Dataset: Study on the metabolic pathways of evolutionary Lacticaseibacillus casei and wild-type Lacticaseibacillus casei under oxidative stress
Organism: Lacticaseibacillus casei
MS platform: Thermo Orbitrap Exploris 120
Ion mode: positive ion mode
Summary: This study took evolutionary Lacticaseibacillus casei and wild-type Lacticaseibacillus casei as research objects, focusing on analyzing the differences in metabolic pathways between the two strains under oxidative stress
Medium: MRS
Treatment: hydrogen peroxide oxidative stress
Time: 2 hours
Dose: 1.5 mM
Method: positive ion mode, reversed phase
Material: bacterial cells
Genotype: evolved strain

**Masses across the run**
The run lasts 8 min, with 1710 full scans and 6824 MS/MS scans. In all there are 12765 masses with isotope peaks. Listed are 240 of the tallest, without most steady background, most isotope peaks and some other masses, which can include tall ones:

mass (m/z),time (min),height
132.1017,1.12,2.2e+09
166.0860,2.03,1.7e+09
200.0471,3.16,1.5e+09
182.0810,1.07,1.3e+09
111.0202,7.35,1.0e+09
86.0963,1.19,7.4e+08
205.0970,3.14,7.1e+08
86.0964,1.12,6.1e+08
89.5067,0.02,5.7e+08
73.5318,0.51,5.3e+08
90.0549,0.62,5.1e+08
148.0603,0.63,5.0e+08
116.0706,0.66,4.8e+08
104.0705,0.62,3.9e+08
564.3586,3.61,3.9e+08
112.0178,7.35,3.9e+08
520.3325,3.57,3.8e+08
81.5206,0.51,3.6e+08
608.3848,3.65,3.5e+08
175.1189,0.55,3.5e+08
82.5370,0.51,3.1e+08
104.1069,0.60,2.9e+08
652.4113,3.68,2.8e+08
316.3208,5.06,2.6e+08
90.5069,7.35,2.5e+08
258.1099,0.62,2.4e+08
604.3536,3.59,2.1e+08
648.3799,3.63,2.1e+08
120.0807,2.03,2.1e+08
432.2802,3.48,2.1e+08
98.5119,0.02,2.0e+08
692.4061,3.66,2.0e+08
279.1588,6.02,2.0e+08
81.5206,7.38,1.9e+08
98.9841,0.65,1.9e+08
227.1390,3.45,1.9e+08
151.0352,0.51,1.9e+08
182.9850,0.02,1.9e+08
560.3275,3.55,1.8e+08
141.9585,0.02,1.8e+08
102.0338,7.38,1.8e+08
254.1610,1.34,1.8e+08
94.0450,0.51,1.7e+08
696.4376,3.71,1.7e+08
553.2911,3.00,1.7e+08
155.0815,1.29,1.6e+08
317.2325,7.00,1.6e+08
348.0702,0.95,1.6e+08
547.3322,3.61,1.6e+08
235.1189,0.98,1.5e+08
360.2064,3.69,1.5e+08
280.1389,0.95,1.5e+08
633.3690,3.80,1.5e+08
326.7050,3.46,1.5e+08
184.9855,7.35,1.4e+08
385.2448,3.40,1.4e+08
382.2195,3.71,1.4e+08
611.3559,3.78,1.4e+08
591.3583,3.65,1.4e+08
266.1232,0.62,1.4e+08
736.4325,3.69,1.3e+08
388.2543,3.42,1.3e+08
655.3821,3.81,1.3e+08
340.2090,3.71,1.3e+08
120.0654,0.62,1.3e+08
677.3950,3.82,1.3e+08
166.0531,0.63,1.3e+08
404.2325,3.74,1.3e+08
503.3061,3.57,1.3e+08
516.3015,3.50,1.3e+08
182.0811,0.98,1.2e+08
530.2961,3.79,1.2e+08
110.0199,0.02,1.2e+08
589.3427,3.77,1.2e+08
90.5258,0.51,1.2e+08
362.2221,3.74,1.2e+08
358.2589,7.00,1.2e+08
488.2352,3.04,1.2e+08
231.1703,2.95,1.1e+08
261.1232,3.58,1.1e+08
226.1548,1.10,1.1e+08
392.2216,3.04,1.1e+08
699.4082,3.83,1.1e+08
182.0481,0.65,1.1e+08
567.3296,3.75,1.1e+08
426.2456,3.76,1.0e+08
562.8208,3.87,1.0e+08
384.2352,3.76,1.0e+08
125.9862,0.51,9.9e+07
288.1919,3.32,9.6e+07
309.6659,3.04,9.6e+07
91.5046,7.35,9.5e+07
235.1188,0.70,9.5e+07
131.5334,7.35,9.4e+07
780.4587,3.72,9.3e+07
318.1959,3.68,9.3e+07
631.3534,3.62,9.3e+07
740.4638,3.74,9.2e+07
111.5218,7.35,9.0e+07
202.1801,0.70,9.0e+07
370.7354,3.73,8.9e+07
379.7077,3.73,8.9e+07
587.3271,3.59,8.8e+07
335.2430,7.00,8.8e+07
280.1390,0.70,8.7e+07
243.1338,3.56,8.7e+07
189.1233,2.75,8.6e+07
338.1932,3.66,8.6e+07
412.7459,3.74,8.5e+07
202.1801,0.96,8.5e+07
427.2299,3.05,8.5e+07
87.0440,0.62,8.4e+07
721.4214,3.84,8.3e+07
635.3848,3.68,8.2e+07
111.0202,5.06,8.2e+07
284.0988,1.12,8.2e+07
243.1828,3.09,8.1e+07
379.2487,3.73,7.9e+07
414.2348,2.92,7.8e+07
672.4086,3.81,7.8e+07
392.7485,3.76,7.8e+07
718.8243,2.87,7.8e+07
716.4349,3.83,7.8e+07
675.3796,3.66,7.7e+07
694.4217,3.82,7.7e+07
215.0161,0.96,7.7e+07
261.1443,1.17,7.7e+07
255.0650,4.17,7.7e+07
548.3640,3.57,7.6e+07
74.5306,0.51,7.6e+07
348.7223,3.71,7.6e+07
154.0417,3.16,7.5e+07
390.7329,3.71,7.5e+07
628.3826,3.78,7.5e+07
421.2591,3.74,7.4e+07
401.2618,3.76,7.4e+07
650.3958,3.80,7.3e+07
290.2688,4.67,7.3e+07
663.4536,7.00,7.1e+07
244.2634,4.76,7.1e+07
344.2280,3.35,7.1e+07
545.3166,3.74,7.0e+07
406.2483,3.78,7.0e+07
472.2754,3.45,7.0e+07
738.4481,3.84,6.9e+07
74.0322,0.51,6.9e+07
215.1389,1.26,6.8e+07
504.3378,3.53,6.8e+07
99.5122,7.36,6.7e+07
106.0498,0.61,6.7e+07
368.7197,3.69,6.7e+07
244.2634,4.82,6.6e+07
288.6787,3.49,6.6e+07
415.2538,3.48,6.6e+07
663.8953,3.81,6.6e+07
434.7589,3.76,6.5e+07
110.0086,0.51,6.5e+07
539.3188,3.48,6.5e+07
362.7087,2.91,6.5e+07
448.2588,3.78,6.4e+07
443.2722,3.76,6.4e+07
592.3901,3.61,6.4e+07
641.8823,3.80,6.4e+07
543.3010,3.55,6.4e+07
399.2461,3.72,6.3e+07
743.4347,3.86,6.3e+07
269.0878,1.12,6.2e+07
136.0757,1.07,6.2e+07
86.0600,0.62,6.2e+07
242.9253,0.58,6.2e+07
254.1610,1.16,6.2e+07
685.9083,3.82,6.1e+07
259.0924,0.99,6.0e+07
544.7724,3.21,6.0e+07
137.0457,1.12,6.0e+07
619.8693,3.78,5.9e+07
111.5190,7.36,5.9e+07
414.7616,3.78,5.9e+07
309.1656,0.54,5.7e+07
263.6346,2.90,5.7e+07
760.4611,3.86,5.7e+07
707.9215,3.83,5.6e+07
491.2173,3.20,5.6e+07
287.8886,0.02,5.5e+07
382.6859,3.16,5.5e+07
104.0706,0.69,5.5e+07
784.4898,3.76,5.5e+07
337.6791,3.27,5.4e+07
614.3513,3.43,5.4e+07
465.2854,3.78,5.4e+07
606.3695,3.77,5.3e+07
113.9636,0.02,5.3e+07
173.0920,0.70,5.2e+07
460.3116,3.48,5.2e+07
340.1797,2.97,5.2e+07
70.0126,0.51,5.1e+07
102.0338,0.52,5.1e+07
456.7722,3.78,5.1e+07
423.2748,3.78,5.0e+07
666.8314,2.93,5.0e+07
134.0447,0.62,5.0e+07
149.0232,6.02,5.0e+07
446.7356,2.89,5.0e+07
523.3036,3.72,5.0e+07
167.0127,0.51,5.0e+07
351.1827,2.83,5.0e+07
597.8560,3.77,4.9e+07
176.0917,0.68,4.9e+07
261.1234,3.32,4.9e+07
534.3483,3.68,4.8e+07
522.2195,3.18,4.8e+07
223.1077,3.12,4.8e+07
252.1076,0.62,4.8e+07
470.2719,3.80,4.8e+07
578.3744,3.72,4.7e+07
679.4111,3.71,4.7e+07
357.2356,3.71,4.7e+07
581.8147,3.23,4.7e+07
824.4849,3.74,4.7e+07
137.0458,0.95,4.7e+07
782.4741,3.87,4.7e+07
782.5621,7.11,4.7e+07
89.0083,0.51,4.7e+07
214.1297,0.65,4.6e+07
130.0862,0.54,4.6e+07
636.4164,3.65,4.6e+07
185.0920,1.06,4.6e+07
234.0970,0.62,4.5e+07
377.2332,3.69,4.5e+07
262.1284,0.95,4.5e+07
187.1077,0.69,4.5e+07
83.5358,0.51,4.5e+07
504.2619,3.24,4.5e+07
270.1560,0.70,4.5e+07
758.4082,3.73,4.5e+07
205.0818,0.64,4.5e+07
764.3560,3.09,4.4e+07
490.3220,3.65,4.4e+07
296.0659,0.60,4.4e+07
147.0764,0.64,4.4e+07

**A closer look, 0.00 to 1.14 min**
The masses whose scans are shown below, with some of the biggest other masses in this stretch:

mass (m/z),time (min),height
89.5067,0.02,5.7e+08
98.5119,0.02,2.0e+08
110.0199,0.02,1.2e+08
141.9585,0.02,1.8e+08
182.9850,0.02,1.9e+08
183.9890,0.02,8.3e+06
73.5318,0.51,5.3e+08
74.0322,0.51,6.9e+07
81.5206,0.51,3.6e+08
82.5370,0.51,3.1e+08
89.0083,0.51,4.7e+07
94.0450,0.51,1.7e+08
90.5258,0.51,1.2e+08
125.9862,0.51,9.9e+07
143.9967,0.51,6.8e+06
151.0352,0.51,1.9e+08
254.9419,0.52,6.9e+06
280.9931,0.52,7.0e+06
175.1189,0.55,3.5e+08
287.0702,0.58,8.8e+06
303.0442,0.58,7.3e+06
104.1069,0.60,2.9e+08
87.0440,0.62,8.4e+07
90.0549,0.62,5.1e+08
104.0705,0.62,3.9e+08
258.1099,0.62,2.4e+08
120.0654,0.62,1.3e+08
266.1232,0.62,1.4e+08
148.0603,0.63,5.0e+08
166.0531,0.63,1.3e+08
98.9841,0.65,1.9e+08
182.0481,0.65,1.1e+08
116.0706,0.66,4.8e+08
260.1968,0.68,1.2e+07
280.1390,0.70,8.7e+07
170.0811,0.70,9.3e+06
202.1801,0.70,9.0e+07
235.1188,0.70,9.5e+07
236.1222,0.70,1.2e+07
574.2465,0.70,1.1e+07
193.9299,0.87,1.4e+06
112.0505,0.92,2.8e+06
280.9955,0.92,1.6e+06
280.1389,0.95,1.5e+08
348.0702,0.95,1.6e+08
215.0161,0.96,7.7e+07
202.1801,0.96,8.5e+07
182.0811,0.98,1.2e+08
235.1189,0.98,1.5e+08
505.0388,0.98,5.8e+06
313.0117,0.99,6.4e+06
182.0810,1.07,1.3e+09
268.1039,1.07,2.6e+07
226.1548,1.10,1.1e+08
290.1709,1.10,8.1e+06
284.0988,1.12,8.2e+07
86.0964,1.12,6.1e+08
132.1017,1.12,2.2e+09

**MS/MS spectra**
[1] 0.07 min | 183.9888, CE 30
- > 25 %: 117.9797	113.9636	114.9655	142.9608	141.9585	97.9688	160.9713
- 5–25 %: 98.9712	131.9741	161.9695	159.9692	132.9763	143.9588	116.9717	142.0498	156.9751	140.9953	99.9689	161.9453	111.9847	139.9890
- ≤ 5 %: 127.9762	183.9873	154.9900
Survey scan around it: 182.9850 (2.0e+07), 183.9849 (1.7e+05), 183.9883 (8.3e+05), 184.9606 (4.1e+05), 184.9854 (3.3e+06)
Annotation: Likely inorganic or metal-containing ion.

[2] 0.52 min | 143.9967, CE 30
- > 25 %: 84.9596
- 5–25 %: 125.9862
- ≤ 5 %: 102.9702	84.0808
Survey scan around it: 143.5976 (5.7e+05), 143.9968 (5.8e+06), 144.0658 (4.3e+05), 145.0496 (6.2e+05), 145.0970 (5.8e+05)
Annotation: Reads as calcium adduct ion (CaC3H6NO3+).

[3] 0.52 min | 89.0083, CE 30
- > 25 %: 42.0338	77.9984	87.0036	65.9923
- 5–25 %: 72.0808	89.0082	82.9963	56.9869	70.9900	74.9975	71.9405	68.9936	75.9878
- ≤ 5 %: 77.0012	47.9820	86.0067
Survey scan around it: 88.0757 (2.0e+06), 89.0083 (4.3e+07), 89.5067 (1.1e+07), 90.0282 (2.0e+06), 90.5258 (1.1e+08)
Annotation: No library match. Formula: undetermined.

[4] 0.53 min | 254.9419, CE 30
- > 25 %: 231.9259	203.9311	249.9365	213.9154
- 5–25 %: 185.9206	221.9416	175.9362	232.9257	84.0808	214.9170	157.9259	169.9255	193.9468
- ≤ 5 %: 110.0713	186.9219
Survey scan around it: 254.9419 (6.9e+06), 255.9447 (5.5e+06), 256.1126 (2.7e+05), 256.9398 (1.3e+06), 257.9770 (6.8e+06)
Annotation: Likely inorganic or metal-containing ion.

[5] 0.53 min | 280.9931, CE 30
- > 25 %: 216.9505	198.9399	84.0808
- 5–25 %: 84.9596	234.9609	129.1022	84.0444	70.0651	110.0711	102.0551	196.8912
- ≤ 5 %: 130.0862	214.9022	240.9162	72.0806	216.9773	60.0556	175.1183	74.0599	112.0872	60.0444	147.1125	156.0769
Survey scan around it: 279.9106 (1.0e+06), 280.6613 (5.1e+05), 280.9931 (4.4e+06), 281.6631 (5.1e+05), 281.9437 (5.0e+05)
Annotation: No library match. Formula: undetermined. Small ions: 70.0651 C4H8N+.

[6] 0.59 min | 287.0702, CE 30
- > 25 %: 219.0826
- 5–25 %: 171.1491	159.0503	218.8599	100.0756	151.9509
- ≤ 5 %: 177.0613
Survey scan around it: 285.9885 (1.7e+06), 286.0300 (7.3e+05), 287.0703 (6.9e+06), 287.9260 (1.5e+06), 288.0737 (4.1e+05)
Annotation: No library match. Formula: undetermined. Small ions: 100.0756 C5H10NO+.

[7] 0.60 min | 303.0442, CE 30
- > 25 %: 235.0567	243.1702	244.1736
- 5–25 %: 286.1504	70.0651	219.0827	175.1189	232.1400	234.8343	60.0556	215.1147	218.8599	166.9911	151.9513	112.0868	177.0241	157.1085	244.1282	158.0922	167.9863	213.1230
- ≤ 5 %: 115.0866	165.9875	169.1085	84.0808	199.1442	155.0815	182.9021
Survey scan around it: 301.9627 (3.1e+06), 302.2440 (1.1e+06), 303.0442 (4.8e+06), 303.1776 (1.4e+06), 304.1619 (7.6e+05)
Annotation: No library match. Formula: undetermined. Small ions: 70.0651 C4H8N+.

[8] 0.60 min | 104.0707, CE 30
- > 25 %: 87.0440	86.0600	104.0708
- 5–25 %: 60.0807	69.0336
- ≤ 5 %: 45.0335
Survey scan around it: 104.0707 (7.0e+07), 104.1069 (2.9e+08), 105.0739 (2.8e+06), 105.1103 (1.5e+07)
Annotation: [M+H]+ of C4H9NO2, probably gamma-Aminobutyric acid, NCCCC(=O)O. The spectrum may be mixed.
Peak assignments:
- m/z 104.0708 precursor
- m/z 87.0440 C4H7O2+ (loss of NH3)
- m/z 86.0600 C4H8NO+ (loss of H2O)
- m/z 69.0336 C4H5O+ (loss of H2O + NH3)
- m/z 60.0807 C3H10N+ (loss of CO2)
Candidates for C4H9NO2 [M+H]+, with the chance of each:
- gamma-Aminobutyric acid, NCCCC(=O)O: 74%
- other: 26%

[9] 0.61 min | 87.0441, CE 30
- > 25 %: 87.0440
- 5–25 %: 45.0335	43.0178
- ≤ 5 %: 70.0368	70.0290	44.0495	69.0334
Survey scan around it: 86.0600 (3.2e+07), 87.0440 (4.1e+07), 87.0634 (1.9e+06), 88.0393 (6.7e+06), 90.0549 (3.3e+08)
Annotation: Elutes with scan 8, and together they fit one molecule, C4H9NO2, as [M+H]+ there and [M+H-NH3]+ here. So this ion is probably C4H7O2+.
Peak assignments:
- m/z 87.0440 precursor
- m/z 69.0334 C4H5O+ (loss of H2O)
- m/z 45.0335 C2H5O+ (loss of C2H2O)
- m/z 43.0178 C2H3O+ (loss of C2H4O)
Candidates for C4H8O3 [M+H-H2O]+, with the chance of each:
- 3-hydroxybutyric acid, CC(O)CC(=O)O: 22%
- other: 78%

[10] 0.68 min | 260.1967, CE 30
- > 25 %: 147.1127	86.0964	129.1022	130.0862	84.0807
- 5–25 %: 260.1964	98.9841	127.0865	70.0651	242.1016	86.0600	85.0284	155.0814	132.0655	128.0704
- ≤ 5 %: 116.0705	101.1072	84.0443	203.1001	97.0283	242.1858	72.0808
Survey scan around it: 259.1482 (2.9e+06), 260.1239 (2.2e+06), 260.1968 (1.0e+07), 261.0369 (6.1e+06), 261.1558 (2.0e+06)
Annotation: C12H26N3O3+; most likely C12H25N3O3 as [M+H]+. No structure assigned. Class: Carboxylic acids and derivatives.
Peak assignments:
- m/z 260.1964 precursor
- m/z 147.1127 C6H15N2O2+
- m/z 132.0655 C5H10NO3+
- m/z 130.0862 C6H12NO2+
- m/z 129.1022 C6H13N2O+
- m/z 128.0704 C6H10NO2+
- m/z 127.0865 C6H11N2O+
- m/z 116.0705 C5H10NO2+
- m/z 101.1072 C5H13N2+
- m/z 86.0964 C5H12N+
- m/z 86.0600 C4H8NO+
- m/z 85.0284 C4H5O2+
- m/z 84.0807 C5H10N+
- m/z 70.0651 C4H8N+
Candidates for C12H25N3O3 [M+H]+, with the chance of each:
- isoleucyl-lysine, CCC(C)C(N)C(=O)NC(CCCCN)C(=O)O: 20%
- leucyllysine, CC(C)CC(N)C(=O)NC(CCCCN)C(=O)O: 12%
- other: 68%

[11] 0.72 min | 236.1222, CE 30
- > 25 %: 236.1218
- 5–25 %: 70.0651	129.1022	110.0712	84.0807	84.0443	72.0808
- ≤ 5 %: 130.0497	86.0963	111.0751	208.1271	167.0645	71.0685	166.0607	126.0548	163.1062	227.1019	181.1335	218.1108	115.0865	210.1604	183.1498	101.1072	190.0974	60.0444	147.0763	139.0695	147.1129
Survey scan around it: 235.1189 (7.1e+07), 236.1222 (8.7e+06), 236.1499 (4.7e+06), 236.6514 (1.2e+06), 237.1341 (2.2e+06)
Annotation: Tentatively Cyclo(his-pro), O=C1C(Cc2cnc[nH]2)N=C(O)C2CCCN12 (C11H14N4O2, [M+H]+). The selected precursor is its M+1 isotope peak.

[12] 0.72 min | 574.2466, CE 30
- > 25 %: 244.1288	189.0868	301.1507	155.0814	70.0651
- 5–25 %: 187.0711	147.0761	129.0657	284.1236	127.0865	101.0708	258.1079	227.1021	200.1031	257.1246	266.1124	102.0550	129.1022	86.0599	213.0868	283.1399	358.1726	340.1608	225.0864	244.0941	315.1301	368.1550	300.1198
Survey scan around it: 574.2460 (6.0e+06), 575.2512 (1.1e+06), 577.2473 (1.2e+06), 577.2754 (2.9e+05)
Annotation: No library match. Candidate ion formulas, none certain: C22H36N7O11+, score 0.45. Small ions: 155.0814 C7H11N2O2+, 147.0761 C5H11N2O3+, 129.1022 C6H13N2O+, 129.0657 C5H9N2O2+, 127.0865 C6H11N2O+, 102.0550 C4H8NO2+, 101.0708 C4H9N2O+, 86.0599 C4H8NO+, 70.0651 C4H8N+.

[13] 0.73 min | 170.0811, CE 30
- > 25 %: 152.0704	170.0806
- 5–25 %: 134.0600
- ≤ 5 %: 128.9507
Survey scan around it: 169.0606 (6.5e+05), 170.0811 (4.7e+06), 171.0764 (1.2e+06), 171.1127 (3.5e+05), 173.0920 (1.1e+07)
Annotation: [M+H]+ of C8H11NO3, probably pyridoxine, Cc1ncc(CO)c(CO)c1O. Class: Pyridines and derivatives.
Peak assignments:
- m/z 170.0806 precursor
- m/z 152.0704 C8H10NO2+ (loss of H2O)
- m/z 134.0600 C8H8NO+ (loss of 2 H2O)
Candidates for C8H11NO3 [M+H]+, with the chance of each:
- pyridoxine, Cc1ncc(CO)c(CO)c1O: 78%
- other: 22%

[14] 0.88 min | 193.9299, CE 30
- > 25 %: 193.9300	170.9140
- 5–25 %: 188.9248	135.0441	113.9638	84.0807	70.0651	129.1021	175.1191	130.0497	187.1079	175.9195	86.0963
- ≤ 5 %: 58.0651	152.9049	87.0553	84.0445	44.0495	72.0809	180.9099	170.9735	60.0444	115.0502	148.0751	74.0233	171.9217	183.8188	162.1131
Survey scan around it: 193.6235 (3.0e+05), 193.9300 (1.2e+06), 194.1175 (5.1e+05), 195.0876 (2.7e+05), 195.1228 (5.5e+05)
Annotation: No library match. Formula: undetermined. The spectrum may be mixed.

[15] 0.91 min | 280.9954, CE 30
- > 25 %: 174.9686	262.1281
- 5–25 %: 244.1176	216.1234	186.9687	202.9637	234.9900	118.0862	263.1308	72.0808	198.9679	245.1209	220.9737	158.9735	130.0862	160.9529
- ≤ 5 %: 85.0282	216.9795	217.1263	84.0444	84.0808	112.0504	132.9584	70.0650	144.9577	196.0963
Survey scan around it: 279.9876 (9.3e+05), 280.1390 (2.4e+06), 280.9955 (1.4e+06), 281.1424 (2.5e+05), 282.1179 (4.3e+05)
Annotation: Reads as iron adduct ion (FeC7H13O8+).

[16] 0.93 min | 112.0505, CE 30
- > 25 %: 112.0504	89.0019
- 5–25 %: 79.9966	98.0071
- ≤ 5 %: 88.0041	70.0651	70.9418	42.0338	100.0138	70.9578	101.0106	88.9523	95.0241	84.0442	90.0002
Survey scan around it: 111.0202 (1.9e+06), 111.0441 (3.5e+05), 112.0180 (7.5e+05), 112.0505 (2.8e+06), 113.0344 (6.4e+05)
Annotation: Tentative composition C4H6N3O+.

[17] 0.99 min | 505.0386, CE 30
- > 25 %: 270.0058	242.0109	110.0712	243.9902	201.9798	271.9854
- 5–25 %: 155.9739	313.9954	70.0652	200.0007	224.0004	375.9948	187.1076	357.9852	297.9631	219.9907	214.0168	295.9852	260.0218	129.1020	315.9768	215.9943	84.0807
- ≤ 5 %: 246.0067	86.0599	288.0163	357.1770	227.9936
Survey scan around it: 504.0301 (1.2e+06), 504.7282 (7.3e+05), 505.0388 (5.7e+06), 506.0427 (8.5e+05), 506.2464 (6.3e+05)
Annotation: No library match. Formula: undetermined. Small ions: 129.1020 C6H13N2O+, 110.0712 C5H8N3+, 84.0807 C5H10N+, 70.0652 C4H8N+.

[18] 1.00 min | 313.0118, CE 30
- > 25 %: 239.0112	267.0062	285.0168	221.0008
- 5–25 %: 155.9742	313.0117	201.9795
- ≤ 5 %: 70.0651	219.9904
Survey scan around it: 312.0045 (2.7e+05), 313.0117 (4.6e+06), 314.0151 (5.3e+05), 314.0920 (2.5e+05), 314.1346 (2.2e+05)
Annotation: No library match. Formula: undetermined. Neutral losses: CO to 285.0168, CH2O2 to 267.0062, C2H2O3 to 239.0112.

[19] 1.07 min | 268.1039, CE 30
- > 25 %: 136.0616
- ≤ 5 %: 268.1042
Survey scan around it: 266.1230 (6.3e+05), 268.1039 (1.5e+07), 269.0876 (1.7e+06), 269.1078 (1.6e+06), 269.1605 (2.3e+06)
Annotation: [M+H]+ of C10H13N5O4; a weak lead is Adenosine, Nc1ncnc2c1ncn2C1OC(CO)C(O)C1O or something close to it. This scan alone may not settle the call.
Peak assignments:
- m/z 268.1042 precursor
- m/z 136.0616 C5H6N5+
Candidates for C10H13N5O4 [M+H]+, with the chance of each:
- Adenosine, Nc1ncnc2c1ncn2C1OC(CO)C(O)C1O: 47%
- 5-[(6-aminopurin-9-yl)methyl]oxolane-2,3,4-triol, Nc1ncnc2c1ncn2CC1OC(O)C(O)C1O: 3%
- other: 50%

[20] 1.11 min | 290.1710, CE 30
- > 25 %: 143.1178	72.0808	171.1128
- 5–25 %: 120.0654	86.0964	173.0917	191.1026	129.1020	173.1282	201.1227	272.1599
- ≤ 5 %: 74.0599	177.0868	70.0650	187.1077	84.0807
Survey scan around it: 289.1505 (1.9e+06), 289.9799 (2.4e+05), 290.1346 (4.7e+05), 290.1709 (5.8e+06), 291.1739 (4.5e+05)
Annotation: [M+H]+ of C12H23N3O5; a weak lead is Val-Ala-Thr, CC(NC(=O)C(N)C(C)C)C(=O)NC(C(=O)O)C(C)O or something close to it.
Peak assignments:
- m/z 272.1599 C12H22N3O4+ (loss of H2O)
- m/z 201.1227 C9H17N2O3+ (loss of C3H7NO2)
- m/z 191.1026 C7H15N2O4+ (loss of C5H9NO)
- m/z 177.0868 C6H13N2O4+
- m/z 173.1282 C8H17N2O2+
- m/z 173.0917 C7H13N2O3+
- m/z 171.1128 C8H15N2O2+
- m/z 143.1178 C7H15N2O+
- m/z 129.1020 C6H13N2O+
- m/z 120.0654 C4H10NO3+
- m/z 86.0964 C5H12N+
- m/z 74.0599 C3H8NO+
- m/z 72.0808 C4H10N+

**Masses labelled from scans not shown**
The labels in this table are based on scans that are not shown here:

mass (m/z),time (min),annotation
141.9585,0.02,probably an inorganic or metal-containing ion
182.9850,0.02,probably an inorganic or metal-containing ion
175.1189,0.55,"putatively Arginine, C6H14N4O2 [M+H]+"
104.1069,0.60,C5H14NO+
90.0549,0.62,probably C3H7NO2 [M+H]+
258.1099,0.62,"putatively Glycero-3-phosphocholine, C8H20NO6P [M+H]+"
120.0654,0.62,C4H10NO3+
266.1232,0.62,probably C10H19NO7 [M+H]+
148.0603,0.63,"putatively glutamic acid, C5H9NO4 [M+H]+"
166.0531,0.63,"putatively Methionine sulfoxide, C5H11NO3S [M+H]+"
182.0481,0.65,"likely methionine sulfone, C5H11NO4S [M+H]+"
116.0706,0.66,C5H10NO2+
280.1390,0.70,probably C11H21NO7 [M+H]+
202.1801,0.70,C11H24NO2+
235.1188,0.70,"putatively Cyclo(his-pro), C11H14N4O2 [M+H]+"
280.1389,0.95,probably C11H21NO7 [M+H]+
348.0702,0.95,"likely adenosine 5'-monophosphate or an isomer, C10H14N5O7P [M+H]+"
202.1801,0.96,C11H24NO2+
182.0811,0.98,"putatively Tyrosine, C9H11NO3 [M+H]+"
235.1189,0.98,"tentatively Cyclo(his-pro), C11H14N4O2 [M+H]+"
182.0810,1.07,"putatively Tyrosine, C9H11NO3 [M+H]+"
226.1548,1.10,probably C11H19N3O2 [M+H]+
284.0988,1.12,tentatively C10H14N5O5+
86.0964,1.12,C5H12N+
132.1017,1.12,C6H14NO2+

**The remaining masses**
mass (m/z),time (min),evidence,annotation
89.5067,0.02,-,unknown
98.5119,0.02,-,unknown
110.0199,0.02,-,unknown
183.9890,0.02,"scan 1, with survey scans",probably an isotope peak of 182.9850
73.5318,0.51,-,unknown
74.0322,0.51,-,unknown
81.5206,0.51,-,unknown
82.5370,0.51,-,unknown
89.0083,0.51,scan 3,unknown
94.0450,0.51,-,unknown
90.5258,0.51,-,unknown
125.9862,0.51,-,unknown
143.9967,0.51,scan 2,probably a calcium adduct ion
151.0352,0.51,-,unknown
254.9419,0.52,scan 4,probably an inorganic or metal-containing ion
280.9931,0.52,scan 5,unknown
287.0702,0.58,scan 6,unknown
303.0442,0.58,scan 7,unknown
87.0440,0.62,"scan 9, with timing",probably [M+H-NH3]+ of the molecule that gives 104.0705 (likely gamma-Aminobutyric acid)
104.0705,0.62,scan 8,"likely gamma-Aminobutyric acid, C4H9NO2 [M+H]+ (the spectrum may be mixed)"
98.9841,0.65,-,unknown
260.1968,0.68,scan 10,probably C12H25N3O3 [M+H]+
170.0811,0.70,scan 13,"likely pyridoxine, C8H11NO3 [M+H]+"
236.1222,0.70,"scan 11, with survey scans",probably an isotope peak of 235.1188
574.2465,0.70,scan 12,unknown
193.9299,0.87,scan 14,unknown
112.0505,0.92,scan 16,tentatively C4H6N3O+
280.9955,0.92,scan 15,probably an iron adduct ion
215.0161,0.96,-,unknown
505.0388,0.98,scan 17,unknown
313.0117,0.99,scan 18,unknown
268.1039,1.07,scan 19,"tentatively Adenosine or an isomer, C10H13N5O4 [M+H]+"
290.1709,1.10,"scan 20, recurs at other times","tentatively Val-Ala-Thr or an isomer, C12H23N3O5 [M+H]+ (perhaps background, or a peak's tail)"

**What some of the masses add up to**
- At 0.62 min, 2 masses probably come from one molecule, likely gamma-Aminobutyric acid (C4H9NO2): 104.0705 [M+H]+ and 87.0440 [M+H-NH3]+.